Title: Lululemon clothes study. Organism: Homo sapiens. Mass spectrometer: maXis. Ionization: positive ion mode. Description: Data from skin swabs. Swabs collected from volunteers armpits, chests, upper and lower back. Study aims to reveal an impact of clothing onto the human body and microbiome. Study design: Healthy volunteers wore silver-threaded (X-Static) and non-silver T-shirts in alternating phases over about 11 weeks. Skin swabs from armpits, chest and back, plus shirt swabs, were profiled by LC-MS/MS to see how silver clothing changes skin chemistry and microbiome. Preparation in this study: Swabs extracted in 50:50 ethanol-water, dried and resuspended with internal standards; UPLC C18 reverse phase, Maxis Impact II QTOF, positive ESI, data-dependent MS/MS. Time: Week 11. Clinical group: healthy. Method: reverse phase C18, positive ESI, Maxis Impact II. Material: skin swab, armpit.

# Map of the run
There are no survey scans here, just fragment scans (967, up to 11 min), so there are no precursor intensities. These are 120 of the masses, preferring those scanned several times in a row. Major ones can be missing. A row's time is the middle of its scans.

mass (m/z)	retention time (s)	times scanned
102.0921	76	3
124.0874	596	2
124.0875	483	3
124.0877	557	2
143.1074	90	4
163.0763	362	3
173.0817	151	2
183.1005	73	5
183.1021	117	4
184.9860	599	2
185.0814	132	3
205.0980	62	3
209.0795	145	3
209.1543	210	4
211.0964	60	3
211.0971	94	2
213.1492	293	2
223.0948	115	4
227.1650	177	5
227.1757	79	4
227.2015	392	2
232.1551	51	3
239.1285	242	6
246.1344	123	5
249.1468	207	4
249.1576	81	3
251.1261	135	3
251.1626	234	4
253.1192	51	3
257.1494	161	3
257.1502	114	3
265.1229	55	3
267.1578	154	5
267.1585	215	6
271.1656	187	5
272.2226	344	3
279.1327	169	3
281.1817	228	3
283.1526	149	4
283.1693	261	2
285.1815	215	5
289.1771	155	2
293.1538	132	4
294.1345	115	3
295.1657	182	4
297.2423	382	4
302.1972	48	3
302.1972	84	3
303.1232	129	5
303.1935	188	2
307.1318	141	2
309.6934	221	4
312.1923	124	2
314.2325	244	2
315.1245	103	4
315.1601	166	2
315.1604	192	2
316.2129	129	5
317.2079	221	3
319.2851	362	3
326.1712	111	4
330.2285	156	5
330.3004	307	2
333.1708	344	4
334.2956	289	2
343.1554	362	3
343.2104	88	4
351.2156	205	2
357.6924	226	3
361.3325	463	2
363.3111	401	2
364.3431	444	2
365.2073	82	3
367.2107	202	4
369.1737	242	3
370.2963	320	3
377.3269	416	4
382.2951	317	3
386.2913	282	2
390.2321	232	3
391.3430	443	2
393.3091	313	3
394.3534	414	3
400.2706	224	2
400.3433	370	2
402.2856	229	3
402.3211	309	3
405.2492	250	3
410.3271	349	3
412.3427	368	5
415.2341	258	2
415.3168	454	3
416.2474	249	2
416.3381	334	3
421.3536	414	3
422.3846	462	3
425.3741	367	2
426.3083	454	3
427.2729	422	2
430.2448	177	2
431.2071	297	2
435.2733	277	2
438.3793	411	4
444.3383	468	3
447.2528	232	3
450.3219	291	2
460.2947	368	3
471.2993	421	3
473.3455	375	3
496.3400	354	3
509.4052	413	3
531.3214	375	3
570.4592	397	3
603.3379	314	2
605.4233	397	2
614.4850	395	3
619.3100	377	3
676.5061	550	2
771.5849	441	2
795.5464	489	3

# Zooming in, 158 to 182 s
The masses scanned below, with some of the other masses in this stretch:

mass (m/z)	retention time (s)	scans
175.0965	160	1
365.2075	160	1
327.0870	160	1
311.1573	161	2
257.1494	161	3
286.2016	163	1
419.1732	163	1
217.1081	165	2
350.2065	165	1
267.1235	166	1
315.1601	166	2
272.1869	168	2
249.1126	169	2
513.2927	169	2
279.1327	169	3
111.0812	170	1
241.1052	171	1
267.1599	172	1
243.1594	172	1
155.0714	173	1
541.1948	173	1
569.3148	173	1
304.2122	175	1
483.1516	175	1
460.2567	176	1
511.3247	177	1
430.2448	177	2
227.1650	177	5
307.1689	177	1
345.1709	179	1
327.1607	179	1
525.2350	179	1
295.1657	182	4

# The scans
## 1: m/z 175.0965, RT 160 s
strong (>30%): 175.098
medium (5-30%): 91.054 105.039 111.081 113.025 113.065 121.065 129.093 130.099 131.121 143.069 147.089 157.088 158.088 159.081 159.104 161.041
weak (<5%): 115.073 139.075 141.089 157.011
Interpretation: C8H15O4+; most likely C8H14O4 as [M+H]+. No structure assigned.

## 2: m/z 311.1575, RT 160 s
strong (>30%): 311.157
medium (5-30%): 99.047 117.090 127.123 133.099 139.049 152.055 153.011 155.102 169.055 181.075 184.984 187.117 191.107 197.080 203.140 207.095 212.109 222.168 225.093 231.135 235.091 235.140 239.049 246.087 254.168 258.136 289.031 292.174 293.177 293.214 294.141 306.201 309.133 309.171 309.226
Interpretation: Best ion formula, uncertain: C13H24N2NaO5+. Another ion of the same compound would help confirm this.

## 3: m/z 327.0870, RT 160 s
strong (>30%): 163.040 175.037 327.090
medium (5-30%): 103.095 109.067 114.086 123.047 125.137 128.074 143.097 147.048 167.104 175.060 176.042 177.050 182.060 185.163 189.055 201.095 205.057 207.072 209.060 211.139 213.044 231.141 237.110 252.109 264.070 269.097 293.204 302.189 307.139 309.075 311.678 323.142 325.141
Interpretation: Best ion formula, uncertain: C18H15O6+. Some main peaks are unassigned, so the spectrum may be mixed.

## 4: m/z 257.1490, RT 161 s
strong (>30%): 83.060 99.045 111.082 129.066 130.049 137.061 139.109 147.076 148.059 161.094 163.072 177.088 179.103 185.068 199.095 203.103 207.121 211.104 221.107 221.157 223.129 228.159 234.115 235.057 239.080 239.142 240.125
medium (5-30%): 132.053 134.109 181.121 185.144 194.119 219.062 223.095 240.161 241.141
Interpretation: Losses from the precursor: C6H6 to 179.103. Candidate ion formulas, none certain: C12H21N2O4+ 0.90. Top candidate: [M+H]+ of C12H20N2O4. Under C12H21N2O4+: assigned ions: 240.125 C12H18NO4+, 239.142 C12H19N2O3+, 203.103 C8H15N2O4+, 199.095 C10H15O4+, 194.119 C11H16NO2+, 181.121 C11H17O2+, 179.103 C6H15N2O4+, 177.088 C6H13N2O4+, 163.072 C5H11N2O4+, 161.094 C11H13O+, 148.059 C5H10NO4+, 147.076 C5H11N2O3+, 137.061 C8H9O2+, 130.049 C5H8NO3+, 129.066 C5H9N2O2+, 111.082 C7H11O+, 99.045 C5H7O2+, 83.060 C4H7N2+. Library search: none.

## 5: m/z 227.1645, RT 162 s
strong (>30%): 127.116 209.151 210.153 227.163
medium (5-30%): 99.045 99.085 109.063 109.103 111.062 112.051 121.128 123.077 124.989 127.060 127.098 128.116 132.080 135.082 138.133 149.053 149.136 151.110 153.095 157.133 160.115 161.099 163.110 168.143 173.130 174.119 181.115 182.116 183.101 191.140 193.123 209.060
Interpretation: Best ion formula, uncertain: C13H23O3+. Some main peaks are unassigned, so the spectrum may be mixed.

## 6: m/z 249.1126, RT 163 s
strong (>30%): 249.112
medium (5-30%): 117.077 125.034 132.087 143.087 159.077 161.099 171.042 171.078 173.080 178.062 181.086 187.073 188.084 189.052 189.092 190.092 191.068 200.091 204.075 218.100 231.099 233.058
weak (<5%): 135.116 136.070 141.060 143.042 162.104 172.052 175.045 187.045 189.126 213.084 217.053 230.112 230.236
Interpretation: Best ion formula, uncertain: C14H17O4+.

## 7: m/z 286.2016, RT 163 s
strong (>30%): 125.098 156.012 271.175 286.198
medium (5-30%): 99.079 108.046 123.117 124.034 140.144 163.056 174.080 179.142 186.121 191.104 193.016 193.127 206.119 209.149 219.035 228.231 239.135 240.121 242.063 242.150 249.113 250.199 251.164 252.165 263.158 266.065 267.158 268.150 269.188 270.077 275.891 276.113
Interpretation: Losses from the precursor: H2O + NH3 to 251.164, C6H10O4 to 140.144. Small ions: 140.144 C9H18N+. No formula scored well. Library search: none.

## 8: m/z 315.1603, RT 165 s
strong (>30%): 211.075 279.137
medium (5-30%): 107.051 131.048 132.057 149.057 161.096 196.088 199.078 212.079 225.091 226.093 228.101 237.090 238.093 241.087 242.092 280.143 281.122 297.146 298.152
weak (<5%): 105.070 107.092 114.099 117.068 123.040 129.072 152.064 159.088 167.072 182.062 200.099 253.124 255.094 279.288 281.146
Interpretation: [M+H]+ of C19H22O4; a weak lead is Oc1ccc2cc1Oc1ccc(cc1)CCC(O)CC(O)CC2 or something close to it. (p = 0.51).
Structure candidates for C19H22O4 [M+H]+, most likely first:
Oc1ccc2cc1Oc1ccc(cc1)CCC(O)CC(O)CC2 0.32
Oc1ccc2cc1Oc1ccc(cc1)CCCCC(O)C(O)C2 (in silico) 0.04
Oc1ccc2cc1Oc1ccc(cc1)C(O)CCCC(O)CC2 0.04
Oc1ccc2cc1Oc1ccc(cc1)C(O)CC(O)CCCC2 0.03
other 0.57
Peaks:
m/z 107.051 C7H7O+
m/z 131.048 C9H7O+
m/z 161.096 C11H13O+
m/z 167.072 C9H11O3+
m/z 211.075 C14H11O2+
m/z 225.091 C15H13O2+ (loss of C4H10O2)
m/z 237.090 C16H13O2+
m/z 241.087 C15H13O3+ (loss of C4H10O)
m/z 253.124 C17H17O2+ (loss of C2H6O2)
m/z 279.137 C19H19O2+ (loss of 2 H2O)
m/z 297.146 C19H21O3+ (loss of H2O)

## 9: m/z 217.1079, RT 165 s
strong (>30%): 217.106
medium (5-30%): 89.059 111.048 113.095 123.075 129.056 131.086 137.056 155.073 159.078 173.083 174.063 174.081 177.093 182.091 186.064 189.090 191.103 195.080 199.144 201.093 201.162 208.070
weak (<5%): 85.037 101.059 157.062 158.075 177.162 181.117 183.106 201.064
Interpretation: Best ion formula, uncertain: C9H14N4NaO+. This scan alone may not settle the call.

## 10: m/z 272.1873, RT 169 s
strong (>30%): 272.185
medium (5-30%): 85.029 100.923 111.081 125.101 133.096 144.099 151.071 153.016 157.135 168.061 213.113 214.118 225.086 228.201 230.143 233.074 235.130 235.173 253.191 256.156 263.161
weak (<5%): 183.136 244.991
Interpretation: Ion formula C14H26NO4+; adduct and structure open. This scan alone may not settle the call.

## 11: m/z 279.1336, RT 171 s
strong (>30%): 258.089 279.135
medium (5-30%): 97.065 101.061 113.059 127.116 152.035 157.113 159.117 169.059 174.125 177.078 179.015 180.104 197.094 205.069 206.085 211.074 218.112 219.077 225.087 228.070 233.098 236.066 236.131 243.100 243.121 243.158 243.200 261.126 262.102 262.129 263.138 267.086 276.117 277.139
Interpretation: Best ion formula, uncertain: C12H20N2NaO4+. This scan alone may not settle the call.

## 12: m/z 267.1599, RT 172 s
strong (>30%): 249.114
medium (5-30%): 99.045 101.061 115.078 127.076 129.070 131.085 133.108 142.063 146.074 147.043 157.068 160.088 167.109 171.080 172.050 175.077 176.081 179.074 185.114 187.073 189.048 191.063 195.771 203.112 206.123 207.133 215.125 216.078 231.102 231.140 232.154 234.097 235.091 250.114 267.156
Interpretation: Best ion formula, uncertain: C15H23O4+. This scan alone may not settle the call. Some main peaks are unassigned, so the spectrum may be mixed.

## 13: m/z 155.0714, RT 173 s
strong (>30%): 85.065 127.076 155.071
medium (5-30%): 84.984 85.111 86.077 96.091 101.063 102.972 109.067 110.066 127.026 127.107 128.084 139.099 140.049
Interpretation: Ion formula C8H11O3+; adduct and structure open. This scan alone may not settle the call.

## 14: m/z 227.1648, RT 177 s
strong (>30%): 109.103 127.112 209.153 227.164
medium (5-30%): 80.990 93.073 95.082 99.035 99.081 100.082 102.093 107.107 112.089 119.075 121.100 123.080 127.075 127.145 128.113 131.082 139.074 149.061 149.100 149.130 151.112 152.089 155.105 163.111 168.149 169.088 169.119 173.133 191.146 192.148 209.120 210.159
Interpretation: Best ion formula, uncertain: C13H23O3+. (p = 0.82).
Peaks:
m/z 99.081 C6H11O+
m/z 121.100 C9H13+
m/z 123.080 C8H11O+
m/z 127.075 C7H11O2+
m/z 127.112 C8H15O+
m/z 139.074 C8H11O2+ (loss of C5H12O)
m/z 151.112 C10H15O+ (loss of C3H8O2)
m/z 155.105 C9H15O2+ (loss of C4H8O)
m/z 163.111 C11H15O+
m/z 173.133 C13H17+ (loss of 3 H2O)
m/z 209.153 C13H21O2+ (loss of H2O)
m/z 227.164 C13H23O3+ precursor

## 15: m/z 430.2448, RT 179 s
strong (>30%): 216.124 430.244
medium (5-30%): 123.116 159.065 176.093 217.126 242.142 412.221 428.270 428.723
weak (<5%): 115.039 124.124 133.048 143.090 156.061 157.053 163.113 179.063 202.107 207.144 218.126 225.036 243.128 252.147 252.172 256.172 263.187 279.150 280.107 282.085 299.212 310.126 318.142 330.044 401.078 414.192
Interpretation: [M+H]+ of C21H35NO8, probably COC(=O)CCC(=O)OCCN1C(C)(C)CC(OC(=O)CCC(=O)OC)CC1(C)C. This scan alone may not settle the call. (p = 0.72).
Structure candidates for C21H35NO8 [M+H]+, most likely first:
COC(=O)CCC(=O)OCCN1C(C)(C)CC(OC(=O)CCC(=O)OC)CC1(C)C 0.72
other 0.28
Peaks:
m/z 115.039 C5H7O3+
m/z 123.116 C9H15+
m/z 133.048 C5H9O4+
m/z 159.065 C7H11O4+
m/z 163.113 C11H15O+
m/z 176.093 C7H14NO4+
m/z 202.107 C9H16NO4+
m/z 216.124 C10H18NO4+
m/z 242.142 C12H20NO4+
m/z 252.147 C10H22NO6+
m/z 263.187 C13H27O5+
m/z 430.244 C21H36NO8+ precursor

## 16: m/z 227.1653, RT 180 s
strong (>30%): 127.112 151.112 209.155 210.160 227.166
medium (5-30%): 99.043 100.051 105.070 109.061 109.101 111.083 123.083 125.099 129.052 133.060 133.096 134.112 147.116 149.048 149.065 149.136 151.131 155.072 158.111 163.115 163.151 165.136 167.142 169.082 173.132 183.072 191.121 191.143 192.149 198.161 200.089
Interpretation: Best ion formula, uncertain: C13H23O3+. (p = 0.69).
Peaks:
m/z 99.043 C5H7O2+
m/z 105.070 C8H9+
m/z 109.101 C8H13+
m/z 127.112 C8H15O+
m/z 147.116 C11H15+
m/z 151.112 C10H15O+ (loss of C3H8O2)
m/z 155.072 C8H11O3+ (loss of C5H12)
m/z 167.142 C11H19O+ (loss of C2H4O2)
m/z 173.132 C13H17+ (loss of 3 H2O)
m/z 191.143 C13H19O+ (loss of 2 H2O)
m/z 209.155 C13H21O2+ (loss of H2O)
m/z 227.166 C13H23O3+ precursor

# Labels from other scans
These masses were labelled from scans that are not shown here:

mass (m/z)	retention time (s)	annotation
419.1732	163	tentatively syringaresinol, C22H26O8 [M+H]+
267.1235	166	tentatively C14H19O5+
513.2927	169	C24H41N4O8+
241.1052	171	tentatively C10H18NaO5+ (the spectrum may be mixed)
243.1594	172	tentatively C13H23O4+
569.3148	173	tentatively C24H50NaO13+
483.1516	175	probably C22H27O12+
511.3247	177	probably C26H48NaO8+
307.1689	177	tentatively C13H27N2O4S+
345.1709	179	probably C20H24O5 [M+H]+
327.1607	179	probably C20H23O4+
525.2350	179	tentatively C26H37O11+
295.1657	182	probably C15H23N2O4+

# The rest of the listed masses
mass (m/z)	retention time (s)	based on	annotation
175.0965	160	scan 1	probably C8H14O4 [M+H]+
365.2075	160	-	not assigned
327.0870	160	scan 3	tentatively C18H15O6+ (the spectrum may be mixed)
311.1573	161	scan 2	tentatively C13H24N2NaO5+
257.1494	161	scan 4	not assigned
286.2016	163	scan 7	not assigned
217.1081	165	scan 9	tentatively C9H14N4NaO+
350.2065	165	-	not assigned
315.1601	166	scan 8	tentatively Oc1ccc2cc1Oc1ccc(cc1)CCC(O)CC(O)CC2 or an isomer, C19H22O4 [M+H]+
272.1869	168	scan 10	probably C14H26NO4+
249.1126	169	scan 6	tentatively C14H17O4+
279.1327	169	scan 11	tentatively C12H20N2NaO4+
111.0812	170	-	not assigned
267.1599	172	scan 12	tentatively C15H23O4+ (the spectrum may be mixed)
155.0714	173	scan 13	probably C8H11O3+
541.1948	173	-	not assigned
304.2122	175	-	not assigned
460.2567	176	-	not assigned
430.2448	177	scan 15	likely COC(=O)CCC(=O)OCCN1C(C)(C)CC(OC(=O)CCC(=O)OC)CC1(C)C, C21H35NO8 [M+H]+, usually a lab contaminant
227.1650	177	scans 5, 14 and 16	tentatively C13H23O3+ (the spectrum may be mixed)